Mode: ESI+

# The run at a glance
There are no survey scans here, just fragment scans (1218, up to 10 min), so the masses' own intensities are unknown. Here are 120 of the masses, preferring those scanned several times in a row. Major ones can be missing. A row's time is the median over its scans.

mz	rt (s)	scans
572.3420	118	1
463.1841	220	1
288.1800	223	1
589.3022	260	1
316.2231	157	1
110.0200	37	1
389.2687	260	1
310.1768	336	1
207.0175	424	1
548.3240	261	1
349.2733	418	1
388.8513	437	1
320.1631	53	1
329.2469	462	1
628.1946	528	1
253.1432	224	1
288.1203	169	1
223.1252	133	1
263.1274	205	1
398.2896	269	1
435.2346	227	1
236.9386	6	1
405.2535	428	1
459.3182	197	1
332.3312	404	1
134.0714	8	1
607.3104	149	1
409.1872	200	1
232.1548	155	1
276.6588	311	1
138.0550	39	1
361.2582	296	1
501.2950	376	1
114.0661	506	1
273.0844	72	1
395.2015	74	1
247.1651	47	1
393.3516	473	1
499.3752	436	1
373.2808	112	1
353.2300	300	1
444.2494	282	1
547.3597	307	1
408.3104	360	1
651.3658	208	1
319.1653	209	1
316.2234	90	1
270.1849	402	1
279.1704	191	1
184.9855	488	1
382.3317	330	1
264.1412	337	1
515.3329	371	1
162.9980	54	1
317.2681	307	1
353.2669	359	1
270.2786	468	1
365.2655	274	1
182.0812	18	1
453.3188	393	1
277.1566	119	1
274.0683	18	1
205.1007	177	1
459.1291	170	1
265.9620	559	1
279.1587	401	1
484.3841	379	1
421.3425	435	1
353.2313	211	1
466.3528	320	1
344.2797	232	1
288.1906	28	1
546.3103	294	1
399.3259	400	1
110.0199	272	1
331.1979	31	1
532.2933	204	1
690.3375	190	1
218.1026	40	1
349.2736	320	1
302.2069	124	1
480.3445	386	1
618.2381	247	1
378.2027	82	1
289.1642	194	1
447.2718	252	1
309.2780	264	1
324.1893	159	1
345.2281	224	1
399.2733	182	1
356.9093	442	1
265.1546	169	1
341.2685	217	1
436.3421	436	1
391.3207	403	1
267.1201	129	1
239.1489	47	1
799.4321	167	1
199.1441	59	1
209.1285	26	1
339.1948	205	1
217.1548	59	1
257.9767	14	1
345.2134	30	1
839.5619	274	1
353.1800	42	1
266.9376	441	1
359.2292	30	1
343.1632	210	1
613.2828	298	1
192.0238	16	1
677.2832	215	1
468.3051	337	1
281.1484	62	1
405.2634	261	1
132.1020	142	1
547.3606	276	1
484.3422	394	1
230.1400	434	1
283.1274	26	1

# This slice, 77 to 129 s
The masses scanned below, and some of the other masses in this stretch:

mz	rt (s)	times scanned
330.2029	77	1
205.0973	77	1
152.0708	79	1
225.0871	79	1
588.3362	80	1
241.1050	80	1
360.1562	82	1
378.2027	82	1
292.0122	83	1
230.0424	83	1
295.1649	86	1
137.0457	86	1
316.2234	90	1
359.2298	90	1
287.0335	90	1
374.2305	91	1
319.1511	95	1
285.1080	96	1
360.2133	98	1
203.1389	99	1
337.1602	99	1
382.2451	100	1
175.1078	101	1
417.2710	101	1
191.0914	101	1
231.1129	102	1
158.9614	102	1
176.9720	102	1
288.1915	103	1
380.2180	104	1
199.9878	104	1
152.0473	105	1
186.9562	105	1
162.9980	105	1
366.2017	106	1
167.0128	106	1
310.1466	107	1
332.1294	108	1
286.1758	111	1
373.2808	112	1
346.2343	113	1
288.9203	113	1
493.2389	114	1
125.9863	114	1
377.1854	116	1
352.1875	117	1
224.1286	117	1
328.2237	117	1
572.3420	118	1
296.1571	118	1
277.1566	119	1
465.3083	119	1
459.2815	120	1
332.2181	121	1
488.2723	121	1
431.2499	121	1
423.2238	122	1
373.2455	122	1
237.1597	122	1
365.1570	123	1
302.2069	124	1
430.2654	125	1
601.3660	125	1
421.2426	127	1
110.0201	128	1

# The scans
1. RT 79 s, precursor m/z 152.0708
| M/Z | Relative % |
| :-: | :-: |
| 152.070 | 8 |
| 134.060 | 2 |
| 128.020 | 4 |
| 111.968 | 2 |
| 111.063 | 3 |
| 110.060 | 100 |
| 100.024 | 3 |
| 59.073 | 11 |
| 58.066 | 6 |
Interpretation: Ion formula C8H10NO2+; adduct and structure open.
Fragment ions: 152.070 C8H10NO2+ precursor; 110.060 C6H8NO+ loss of C2H2O

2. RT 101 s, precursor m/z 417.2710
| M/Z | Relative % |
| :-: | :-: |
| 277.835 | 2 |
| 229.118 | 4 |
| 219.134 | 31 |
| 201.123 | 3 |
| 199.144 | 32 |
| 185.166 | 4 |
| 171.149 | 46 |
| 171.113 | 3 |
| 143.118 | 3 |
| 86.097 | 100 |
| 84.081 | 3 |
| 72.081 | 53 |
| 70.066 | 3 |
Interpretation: C19H37N4O6+; most likely C19H36N4O6 as [M+H]+. No structure assigned. Class: Polypeptides.
Chance of each structure for C19H36N4O6 [M+H]+: CCC(C)C(NC(=O)C(NC(=O)C(N)C(C)C)C(C)C)C(=O)NC(CO)C(=O)O (in silico), p=8%; CC(C)CC(NC(=O)C(NC(=O)C(N)C(C)C)C(C)C)C(=O)NC(CO)C(=O)O (in silico), p=3%; other, p=89%
Fragment ions: 229.118 C10H17N2O4+ loss of C9H20N2O2; 219.134 C9H19N2O4+ loss of C10H18N2O2; 199.144 C10H19N2O2+; 171.149 C9H19N2O+; 86.097 C5H12N+; 72.081 C4H10N+

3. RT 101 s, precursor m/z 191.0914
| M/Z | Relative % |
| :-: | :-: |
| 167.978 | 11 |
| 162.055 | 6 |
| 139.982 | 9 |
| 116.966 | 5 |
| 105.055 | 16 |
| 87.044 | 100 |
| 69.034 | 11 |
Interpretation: C8H15O5+; most likely C8H14O5 as [M+H]+. No structure assigned.
Chance of each structure for C8H14O5 [M+H]+: CC(O)CC(=O)OC(C)CC(=O)O, p=26%; other, p=74%
Fragment ions: 105.055 C4H9O3+ loss of C4H6O2; 87.044 C4H7O2+ loss of C4H8O3; 69.034 C4H5O+ loss of C4H10O4

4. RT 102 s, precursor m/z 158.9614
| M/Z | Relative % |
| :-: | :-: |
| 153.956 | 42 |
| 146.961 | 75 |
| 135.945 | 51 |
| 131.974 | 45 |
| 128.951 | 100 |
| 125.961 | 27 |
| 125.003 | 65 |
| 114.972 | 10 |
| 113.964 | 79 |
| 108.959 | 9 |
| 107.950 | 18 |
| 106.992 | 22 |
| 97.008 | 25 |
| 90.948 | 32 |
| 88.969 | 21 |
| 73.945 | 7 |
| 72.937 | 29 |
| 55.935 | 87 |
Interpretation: Reads as salt cluster ion.

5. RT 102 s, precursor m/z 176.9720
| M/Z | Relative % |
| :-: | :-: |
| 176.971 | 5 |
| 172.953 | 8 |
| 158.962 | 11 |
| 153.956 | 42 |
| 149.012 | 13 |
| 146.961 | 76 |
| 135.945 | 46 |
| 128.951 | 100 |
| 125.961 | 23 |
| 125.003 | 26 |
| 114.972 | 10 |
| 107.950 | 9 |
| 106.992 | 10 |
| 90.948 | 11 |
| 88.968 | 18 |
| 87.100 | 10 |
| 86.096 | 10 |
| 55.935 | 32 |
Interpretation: Reads as inorganic or metal-containing ion.

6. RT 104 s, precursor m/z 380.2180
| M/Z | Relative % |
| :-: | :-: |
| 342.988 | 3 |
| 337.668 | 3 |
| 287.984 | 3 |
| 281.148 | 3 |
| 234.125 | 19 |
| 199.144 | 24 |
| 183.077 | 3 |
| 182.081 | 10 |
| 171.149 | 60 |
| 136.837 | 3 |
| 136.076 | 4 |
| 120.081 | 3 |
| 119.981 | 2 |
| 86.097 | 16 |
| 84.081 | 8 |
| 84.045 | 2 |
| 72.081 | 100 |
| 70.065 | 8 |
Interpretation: [M+H]+ of C19H29N3O5; probably Val-Val-Tyr, CC(C)C(N)C(=O)NC(C(=O)NC(Cc1ccc(O)cc1)C(=O)O)C(C)C or a near isomer. Class: Polypeptides.
Fragment ions: 234.125 C12H16N3O2+ loss of C7H14O3; 199.144 C10H19N2O2+ loss of C9H11NO3; 182.081 C9H12NO3+ loss of C10H18N2O2; 171.149 C9H19N2O+; 86.097 C5H12N+; 84.081 C5H10N+; 72.081 C4H10N+; 70.065 C4H8N+

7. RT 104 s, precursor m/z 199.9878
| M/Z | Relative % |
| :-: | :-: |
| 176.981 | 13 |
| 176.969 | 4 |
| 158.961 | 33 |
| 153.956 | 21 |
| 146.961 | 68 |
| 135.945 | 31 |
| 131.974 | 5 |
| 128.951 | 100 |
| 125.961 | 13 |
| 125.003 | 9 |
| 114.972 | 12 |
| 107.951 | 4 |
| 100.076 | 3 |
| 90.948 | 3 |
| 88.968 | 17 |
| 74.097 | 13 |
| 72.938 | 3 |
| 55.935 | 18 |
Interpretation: Reads as inorganic or metal-containing ion.

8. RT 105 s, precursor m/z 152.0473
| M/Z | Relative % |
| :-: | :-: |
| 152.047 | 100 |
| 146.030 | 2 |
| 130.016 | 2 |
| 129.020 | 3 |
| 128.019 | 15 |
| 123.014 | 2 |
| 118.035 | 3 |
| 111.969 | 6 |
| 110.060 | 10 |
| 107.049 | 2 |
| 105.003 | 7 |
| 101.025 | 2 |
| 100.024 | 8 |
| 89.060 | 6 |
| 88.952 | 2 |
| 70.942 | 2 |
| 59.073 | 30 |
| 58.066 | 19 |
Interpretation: Low-mass fragments fit 107.049 C7H7O+, 89.060 C4H9O2+, 58.066 C3H8N+. Possible markers: 89.060 (polyethylene glycol unit).

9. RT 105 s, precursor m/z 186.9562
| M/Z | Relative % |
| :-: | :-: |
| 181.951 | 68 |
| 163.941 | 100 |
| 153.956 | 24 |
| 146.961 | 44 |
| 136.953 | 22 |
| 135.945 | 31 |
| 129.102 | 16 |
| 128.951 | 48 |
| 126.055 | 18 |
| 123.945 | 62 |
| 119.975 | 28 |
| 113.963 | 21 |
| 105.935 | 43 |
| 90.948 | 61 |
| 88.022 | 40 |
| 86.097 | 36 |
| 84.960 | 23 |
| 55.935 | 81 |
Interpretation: Reads as inorganic or metal-containing ion.

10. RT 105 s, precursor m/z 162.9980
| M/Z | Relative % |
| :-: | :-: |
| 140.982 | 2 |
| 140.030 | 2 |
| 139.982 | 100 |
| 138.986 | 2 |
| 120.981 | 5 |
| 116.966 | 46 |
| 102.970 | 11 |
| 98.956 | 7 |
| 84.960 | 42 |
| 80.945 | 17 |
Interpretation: Reads as inorganic or metal-containing ion. This scan alone may not settle the call.

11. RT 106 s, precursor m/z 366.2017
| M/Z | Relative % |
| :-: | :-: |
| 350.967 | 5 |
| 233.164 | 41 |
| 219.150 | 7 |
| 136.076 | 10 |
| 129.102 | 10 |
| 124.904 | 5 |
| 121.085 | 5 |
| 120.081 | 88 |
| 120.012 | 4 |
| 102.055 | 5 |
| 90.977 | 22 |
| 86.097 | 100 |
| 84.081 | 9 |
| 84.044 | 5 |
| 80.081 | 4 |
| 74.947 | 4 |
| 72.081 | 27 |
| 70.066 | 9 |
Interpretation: Tentatively Phe-Leu-Ser, CC(C)CC(NC(=O)C(N)Cc1ccccc1)C(=O)NC(CO)C(=O)O or a related isomer (C18H27N3O5, [M+H]+). Class: Polypeptides.
Chance of each structure for C18H27N3O5 [M+H]+: Phe-Ile-Ser, CCC(C)C(NC(=O)C(N)Cc1ccccc1)C(=O)NC(CO)C(=O)O, p=17%; Phe-Leu-Ser, CC(C)CC(NC(=O)C(N)Cc1ccccc1)C(=O)NC(CO)C(=O)O, p=17%; Leu-Phe-Ser, CC(C)CC(N)C(=O)NC(Cc1ccccc1)C(=O)NC(CO)C(=O)O, p=3%; other, p=63%
Fragment ions: 233.164 C14H21N2O+ loss of C4H7NO4; 219.150 C13H19N2O+ loss of C5H9NO4; 136.076 C8H10NO+; 129.102 C6H13N2O+; 120.081 C8H10N+; 102.055 C4H8NO2+; 86.097 C5H12N+; 84.081 C5H10N+; 84.044 C4H6NO+; 72.081 C4H10N+; 70.066 C4H8N+

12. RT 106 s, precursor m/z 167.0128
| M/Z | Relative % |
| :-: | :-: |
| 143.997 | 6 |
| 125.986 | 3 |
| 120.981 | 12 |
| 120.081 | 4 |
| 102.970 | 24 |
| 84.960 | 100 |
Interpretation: Reads as inorganic or metal-containing ion.

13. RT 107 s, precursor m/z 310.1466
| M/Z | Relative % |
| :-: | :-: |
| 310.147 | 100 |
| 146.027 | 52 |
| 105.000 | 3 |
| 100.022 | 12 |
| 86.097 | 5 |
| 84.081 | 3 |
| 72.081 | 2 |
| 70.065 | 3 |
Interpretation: Ion formula probably C16H24NO3S+. This scan alone may not settle the call.
Chance of each structure for C16H23NO3S [M+H]+: CCC(C)(C)c1ccc(OCC2NC(C(=O)O)CS2)cc1, p=15%; Cc1ccc(C(C)(C)C)c(OCC2NC(C(=O)O)CS2)c1, p=3%; other, p=82%
Fragment ions: 310.147 C16H24NO3S+ precursor; 146.027 C5H8NO2S+ loss of C11H16O; 105.000 C3H5O2S+; 100.022 C4H6NS+; 86.097 C5H12N+; 84.081 C5H10N+; 72.081 C4H10N+; 70.065 C4H8N+

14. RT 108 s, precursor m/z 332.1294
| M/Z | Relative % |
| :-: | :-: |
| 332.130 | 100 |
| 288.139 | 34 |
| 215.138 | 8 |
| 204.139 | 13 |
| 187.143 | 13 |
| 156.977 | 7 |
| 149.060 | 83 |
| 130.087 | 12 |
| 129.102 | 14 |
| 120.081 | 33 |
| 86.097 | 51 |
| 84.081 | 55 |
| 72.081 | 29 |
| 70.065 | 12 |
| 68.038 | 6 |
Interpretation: Ion formula probably C16H23NNaO3S+. This ion alone may not settle the call.
Fragment ions: 332.130 C16H23NNaO3S+ precursor; 288.139 C15H23NNaOS+ loss of CO2; 204.139 C13H18NO+ loss of C3H5NaO2S; 149.060 C9H9O2+ loss of C7H14NNaOS; 130.087 C6H12NO2+; 120.081 C8H10N+; 86.097 C5H12N+; 84.081 C5H10N+; 72.081 C4H10N+; 70.065 C4H8N+

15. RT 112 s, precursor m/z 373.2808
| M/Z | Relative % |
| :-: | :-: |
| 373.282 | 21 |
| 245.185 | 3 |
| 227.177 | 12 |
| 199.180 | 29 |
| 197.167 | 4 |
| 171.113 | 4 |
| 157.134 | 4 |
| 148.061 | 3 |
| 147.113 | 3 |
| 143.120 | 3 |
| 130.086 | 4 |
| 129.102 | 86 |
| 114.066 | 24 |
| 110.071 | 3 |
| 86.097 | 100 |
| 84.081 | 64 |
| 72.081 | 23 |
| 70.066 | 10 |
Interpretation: C18H37N4O4+; most likely C18H36N4O4 as [M+H]+. No structure assigned. Class: Polypeptides.
Chance of each structure for C18H36N4O4 [M+H]+: Lys-Leu-Leu, CC(C)CC(NC(=O)C(CC(C)C)NC(=O)C(N)CCCCN)C(=O)O, p=8%; Lys-Leu-Ile, CCC(C)C(NC(=O)C(CC(C)C)NC(=O)C(N)CCCCN)C(=O)O, p=4%; Lys-Ile-Leu, CCC(C)C(NC(=O)C(N)CCCCN)C(=O)NC(CC(C)C)C(=O)O, p=4%; Lys-Ile-Ile, CCC(C)C(NC(=O)C(NC(=O)C(N)CCCCN)C(C)CC)C(=O)O, p=4%; other, p=80%
Fragment ions: 373.282 C18H37N4O4+ precursor; 227.177 C12H23N2O2+ loss of C6H14N2O2; 199.180 C11H23N2O+ loss of C7H14N2O3; 129.102 C6H13N2O+; 114.066 C4H8N3O+; 86.097 C5H12N+; 84.081 C5H10N+; 72.081 C4H10N+; 70.066 C4H8N+

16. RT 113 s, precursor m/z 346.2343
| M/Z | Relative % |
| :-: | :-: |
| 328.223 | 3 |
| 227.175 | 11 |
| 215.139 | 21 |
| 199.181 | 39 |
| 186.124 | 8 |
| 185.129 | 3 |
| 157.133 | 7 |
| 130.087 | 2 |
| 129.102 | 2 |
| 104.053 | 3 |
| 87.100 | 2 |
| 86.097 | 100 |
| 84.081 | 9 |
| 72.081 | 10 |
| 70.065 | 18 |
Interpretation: C16H32N3O5+; most likely C16H31N3O5 as [M+H]+. No structure assigned. Class: Polypeptides.
Fragment ions: 227.175 C12H23N2O2+ loss of C4H9NO3; 215.139 C10H19N2O3+ loss of C6H13NO2; 199.181 C11H23N2O+ loss of C5H9NO4; 186.124 C8H16N3O2+ loss of C8H16O3; 157.133 C8H17N2O+ loss of C8H15NO4; 86.097 C5H12N+; 84.081 C5H10N+; 72.081 C4H10N+; 70.065 C4H8N+

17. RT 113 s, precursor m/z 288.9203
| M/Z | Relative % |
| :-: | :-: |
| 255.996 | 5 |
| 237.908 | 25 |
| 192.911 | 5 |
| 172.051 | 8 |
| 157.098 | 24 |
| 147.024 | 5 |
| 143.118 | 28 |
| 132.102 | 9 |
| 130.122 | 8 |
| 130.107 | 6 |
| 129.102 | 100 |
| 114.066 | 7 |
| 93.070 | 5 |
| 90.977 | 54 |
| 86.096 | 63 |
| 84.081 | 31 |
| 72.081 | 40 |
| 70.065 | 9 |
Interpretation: Reads as inorganic or metal-containing ion. This scan alone may not settle the call.

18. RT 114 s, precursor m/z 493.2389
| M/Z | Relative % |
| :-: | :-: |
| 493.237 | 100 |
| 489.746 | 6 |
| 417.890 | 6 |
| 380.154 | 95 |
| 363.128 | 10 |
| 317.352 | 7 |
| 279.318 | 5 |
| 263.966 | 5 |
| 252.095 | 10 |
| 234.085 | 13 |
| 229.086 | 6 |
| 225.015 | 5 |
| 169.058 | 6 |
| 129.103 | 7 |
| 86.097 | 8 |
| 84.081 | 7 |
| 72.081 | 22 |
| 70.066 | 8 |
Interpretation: Ion formula probably C20H34N6NaO7+.
Fragment ions: 493.237 C20H34N6NaO7+ precursor; 380.154 C14H23N5NaO6+ loss of C6H11NO; 363.128 C14H20N4NaO6+ loss of C6H14N2O; 252.095 C9H15N3NaO4+; 234.085 C9H13N3NaO3+; 229.086 C14H13O3+; 169.058 C5H10N2NaO3+; 129.103 C6H13N2O+; 86.097 C5H12N+; 84.081 C5H10N+; 72.081 C4H10N+; 70.066 C4H8N+

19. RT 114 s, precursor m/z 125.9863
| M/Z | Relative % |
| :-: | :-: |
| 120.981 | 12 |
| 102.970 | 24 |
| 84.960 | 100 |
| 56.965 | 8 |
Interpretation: Likely calcium adduct ion: CaC3H4NO2+.

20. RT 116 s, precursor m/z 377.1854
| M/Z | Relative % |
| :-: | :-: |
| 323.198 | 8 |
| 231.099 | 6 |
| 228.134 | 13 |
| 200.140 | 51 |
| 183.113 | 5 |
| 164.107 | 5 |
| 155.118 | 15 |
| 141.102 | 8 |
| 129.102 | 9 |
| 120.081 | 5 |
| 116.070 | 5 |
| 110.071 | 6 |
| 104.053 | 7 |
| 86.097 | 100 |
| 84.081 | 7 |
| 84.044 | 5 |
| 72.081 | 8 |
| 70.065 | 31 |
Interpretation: Tentatively Ile-Asn-Met, CCC(C)C(N)C(=O)NC(CC(N)=O)C(=O)NC(CCSC)C(=O)O or a related isomer (C15H28N4O5S, [M+H]+). Class: Polypeptides.
Fragment ions: 231.099 C9H15N2O5+ loss of C6H14N2S; 228.134 C10H18N3O3+ loss of C5H11NO2S; 200.140 C9H18N3O2+ loss of C6H11NO3S; 183.113 C9H15N2O2+ loss of C6H14N2O3S; 164.107 C10H14NO+; 155.118 C8H15N2O+; 141.102 C7H13N2O+; 129.102 C6H13N2O+; 120.081 C8H10N+; 116.070 C5H10NO2+; 110.071 C5H8N3+; 104.053 C4H10NS+; 86.097 C5H12N+; 84.081 C5H10N+; 84.044 C4H6NO+; 72.081 C4H10N+; 70.065 C4H8N+

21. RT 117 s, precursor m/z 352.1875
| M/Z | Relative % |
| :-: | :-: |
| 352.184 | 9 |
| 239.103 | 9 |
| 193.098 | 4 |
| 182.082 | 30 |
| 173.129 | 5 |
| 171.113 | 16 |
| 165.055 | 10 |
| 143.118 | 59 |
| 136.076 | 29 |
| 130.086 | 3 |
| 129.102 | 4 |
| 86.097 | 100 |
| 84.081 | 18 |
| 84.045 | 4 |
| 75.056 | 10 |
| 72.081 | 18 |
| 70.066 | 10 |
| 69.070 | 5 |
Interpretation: C17H26N3O5+; most likely C17H25N3O5 as [M+H]+. No structure assigned.
Chance of each structure for C17H25N3O5 [M+H]+: Gly-Leu-Tyr, CC(C)CC(NC(=O)CN)C(=O)NC(Cc1ccc(O)cc1)C(=O)O, p=7%; Gly-Ile-Tyr, CCC(C)C(NC(=O)CN)C(=O)NC(Cc1ccc(O)cc1)C(=O)O, p=6%; Ile-Gly-Tyr, CCC(C)C(N)C(=O)NCC(=O)NC(Cc1ccc(O)cc1)C(=O)O, p=6%; Leu-Gly-Tyr, CC(C)CC(N)C(=O)NCC(=O)NC(Cc1ccc(O)cc1)C(=O)O, p=5%; other, p=76%
Fragment ions: 352.184 C17H26N3O5+ precursor; 239.103 C11H15N2O4+ loss of C6H11NO; 182.082 C9H12NO3+ loss of C8H14N2O2; 173.129 C8H17N2O2+ loss of C9H9NO3; 171.113 C8H15N2O2+ loss of C9H11NO3; 165.055 C9H9O3+ loss of C8H17N3O2; 143.118 C7H15N2O+; 136.076 C8H10NO+; 129.102 C6H13N2O+; 86.097 C5H12N+; 84.081 C5H10N+; 75.056 C2H7N2O+; 72.081 C4H10N+; 70.066 C4H8N+; 69.070 C5H9+

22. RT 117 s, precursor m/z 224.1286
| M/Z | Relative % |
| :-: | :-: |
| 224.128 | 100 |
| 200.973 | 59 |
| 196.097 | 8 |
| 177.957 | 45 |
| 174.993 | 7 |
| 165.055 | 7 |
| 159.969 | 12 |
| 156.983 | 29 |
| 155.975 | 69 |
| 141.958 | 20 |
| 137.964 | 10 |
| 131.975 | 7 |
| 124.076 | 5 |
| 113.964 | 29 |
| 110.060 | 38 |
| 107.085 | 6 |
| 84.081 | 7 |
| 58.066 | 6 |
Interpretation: Ion formula probably C12H18NO3+. This scan alone may not settle the call. Some main peaks are unassigned, so the spectrum may be mixed.

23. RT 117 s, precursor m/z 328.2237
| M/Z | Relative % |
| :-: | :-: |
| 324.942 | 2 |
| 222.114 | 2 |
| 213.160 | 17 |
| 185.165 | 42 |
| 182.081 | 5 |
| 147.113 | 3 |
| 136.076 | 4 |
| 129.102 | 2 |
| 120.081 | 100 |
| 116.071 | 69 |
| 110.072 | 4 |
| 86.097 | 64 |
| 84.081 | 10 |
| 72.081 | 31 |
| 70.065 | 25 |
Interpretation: Elutes with scan 16, and together they fit one molecule, C16H31N3O5, as [M+H]+ there and [M+H-H2O]+ here. That would make the ion C16H30N3O4+.
Chance of each structure for C16H29N3O4 [M+H]+: Val-Ile-Pro, CCC(C)C(NC(=O)C(N)C(C)C)C(=O)N1CCCC1C(=O)O, p=15%; Val-Leu-Pro, CC(C)CC(NC(=O)C(N)C(C)C)C(=O)N1CCCC1C(=O)O, p=14%; Leu-Val-Pro, CC(C)CC(N)C(=O)NC(C(=O)N1CCCC1C(=O)O)C(C)C, p=8%; Ile-Val-Pro, CCC(C)C(N)C(=O)NC(C(=O)N1CCCC1C(=O)O)C(C)C, p=5%; other, p=58%
Fragment ions: 213.160 C11H21N2O2+ loss of C5H9NO2; 185.165 C10H21N2O+ loss of C6H9NO3; 182.081 C9H12NO3+ loss of C7H18N2O; 136.076 C8H10NO+ loss of C8H20N2O3; 120.081 C8H10N+; 116.071 C5H10NO2+; 110.072 C5H8N3+; 86.097 C5H12N+; 84.081 C5H10N+; 72.081 C4H10N+; 70.065 C4H8N+

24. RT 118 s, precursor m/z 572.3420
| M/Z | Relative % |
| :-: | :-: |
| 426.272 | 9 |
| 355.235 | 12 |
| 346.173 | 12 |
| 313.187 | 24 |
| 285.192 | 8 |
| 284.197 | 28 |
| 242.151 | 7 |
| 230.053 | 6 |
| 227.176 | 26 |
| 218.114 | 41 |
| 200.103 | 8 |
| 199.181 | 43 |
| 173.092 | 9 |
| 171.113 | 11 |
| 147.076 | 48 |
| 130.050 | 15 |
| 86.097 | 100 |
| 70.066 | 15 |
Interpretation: C25H46N7O8+; most likely C25H45N7O8 as [M+H]+. No structure assigned.
Fragment ions: 426.272 C20H36N5O5+ loss of C5H10N2O3; 355.235 C17H31N4O4+; 346.173 C13H24N5O6+; 285.192 C13H25N4O3+; 284.197 C14H26N3O3+; 242.151 C11H20N3O3+; 230.053 C6H8N5O5+; 227.176 C12H23N2O2+; 218.114 C8H16N3O4+; 200.103 C8H14N3O3+; 199.181 C11H23N2O+; 173.092 C7H13N2O3+; 171.113 C8H15N2O2+; 147.076 C5H11N2O3+; 130.050 C5H8NO3+; 86.097 C5H12N+; 70.066 C4H8N+

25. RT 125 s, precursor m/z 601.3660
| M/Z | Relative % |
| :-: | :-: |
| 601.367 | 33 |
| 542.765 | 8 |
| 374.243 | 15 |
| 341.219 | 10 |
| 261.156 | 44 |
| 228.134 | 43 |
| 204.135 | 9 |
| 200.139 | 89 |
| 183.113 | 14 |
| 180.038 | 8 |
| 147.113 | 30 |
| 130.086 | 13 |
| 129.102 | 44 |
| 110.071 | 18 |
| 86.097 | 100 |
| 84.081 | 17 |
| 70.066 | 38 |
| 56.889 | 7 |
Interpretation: C26H49N8O8+; most likely C26H48N8O8 as [M+H]+. No structure assigned. Class: Polypeptides.
Fragment ions: 601.367 C26H49N8O8+ precursor; 261.156 C10H21N4O4+; 228.134 C10H18N3O3+; 204.135 C8H18N3O3+; 200.139 C9H18N3O2+; 183.113 C9H15N2O2+; 147.113 C6H15N2O2+; 130.086 C6H12NO2+; 129.102 C6H13N2O+; 110.071 C5H8N3+; 86.097 C5H12N+; 84.081 C5H10N+; 70.066 C4H8N+

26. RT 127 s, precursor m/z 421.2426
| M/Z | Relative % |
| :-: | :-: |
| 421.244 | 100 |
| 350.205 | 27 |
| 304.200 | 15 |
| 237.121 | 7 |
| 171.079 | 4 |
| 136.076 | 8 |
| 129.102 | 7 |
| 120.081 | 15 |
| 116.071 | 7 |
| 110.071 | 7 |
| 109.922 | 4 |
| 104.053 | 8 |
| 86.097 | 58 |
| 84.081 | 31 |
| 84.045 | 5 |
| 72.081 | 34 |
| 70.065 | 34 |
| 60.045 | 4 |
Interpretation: C19H34N4NaO5+; most likely C19H34N4O5 as [M+Na]+. No structure assigned. This ion alone may not settle the call.
Fragment ions: 421.244 C19H34N4NaO5+ precursor; 350.205 C16H29N3NaO4+ loss of C3H5NO; 304.200 C15H27N3NaO2+ loss of C4H7NO3; 237.121 C10H18N2NaO3+ loss of C9H16N2O2; 171.079 C10H12NaO+; 136.076 C8H10NO+; 129.102 C6H13N2O+; 120.081 C8H10N+; 116.071 C5H10NO2+; 110.071 C5H8N3+; 86.097 C5H12N+; 84.081 C5H10N+; 84.045 C4H6NO+; 72.081 C4H10N+; 70.065 C4H8N+; 60.045 C2H6NO+

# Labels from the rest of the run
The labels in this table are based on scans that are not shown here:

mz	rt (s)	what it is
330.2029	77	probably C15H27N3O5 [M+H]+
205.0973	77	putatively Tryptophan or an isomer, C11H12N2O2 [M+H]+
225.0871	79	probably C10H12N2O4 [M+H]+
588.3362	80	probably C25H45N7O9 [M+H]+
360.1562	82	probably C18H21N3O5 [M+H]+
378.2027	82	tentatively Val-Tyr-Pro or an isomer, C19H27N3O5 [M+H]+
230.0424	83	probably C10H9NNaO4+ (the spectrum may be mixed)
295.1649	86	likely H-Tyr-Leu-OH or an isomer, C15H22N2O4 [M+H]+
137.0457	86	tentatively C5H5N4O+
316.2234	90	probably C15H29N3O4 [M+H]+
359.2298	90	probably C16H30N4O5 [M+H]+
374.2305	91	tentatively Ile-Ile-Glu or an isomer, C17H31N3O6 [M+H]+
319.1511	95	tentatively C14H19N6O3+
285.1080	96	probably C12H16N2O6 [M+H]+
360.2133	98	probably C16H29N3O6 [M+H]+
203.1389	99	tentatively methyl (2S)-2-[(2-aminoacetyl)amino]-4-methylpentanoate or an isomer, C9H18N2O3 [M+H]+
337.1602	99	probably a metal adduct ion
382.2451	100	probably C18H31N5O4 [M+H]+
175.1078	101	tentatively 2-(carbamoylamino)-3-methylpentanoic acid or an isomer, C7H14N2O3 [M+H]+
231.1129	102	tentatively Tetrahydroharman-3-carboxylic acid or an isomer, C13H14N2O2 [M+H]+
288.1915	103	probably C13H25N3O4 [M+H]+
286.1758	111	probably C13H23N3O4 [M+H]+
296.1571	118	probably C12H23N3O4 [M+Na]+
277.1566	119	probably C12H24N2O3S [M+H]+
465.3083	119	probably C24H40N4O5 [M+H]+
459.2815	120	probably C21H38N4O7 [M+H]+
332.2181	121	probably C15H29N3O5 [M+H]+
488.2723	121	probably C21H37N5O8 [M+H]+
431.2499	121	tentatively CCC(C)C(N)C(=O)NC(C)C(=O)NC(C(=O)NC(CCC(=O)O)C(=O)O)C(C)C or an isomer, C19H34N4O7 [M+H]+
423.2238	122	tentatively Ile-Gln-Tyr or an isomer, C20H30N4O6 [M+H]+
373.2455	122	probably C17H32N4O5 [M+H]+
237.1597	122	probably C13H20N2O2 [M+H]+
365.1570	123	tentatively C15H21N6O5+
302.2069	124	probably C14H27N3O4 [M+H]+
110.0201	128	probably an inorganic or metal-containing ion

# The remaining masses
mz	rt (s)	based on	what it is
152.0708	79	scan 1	C8H10NO2+
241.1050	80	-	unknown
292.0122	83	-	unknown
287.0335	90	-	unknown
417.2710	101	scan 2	probably C19H36N4O6 [M+H]+
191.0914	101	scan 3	probably C8H14O5 [M+H]+
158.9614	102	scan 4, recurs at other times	probably a salt cluster ion (perhaps background, or a peak's tail)
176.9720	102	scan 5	probably an inorganic or metal-containing ion
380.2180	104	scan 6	likely Val-Val-Tyr or an isomer, C19H29N3O5 [M+H]+
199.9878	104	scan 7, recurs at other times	probably an inorganic or metal-containing ion (perhaps background, or a peak's tail)
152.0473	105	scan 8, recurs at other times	unknown (perhaps background, or a peak's tail)
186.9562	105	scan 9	probably an inorganic or metal-containing ion
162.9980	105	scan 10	probably an inorganic or metal-containing ion
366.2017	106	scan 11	tentatively Phe-Leu-Ser or an isomer, C18H27N3O5 [M+H]+
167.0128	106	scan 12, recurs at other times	probably an inorganic or metal-containing ion (perhaps background, or a peak's tail)
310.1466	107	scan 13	tentatively C16H24NO3S+
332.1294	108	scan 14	tentatively C16H23NNaO3S+
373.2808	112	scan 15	probably C18H36N4O4 [M+H]+
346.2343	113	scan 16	probably C16H31N3O5 [M+H]+
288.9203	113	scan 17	probably an inorganic or metal-containing ion
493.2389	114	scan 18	tentatively C20H34N6NaO7+
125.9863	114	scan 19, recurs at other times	probably a calcium adduct ion (perhaps background, or a peak's tail)
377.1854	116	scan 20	tentatively Ile-Asn-Met or an isomer, C15H28N4O5S [M+H]+
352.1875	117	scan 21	probably C17H25N3O5 [M+H]+
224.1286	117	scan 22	tentatively C12H18NO3+ (the spectrum may be mixed)
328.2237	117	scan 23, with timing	probably [M+H-H2O]+ of the molecule that gives 346.2343 (C16H31N3O5)
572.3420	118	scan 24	probably C25H45N7O8 [M+H]+
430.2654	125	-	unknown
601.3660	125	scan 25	probably C26H48N8O8 [M+H]+
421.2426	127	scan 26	probably C19H34N4O5 [M+Na]+

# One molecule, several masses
- At 113 s, 2 masses probably come from one molecule, C16H31N3O5: 346.2343 [M+H]+ and 328.2237 [M+H-H2O]+.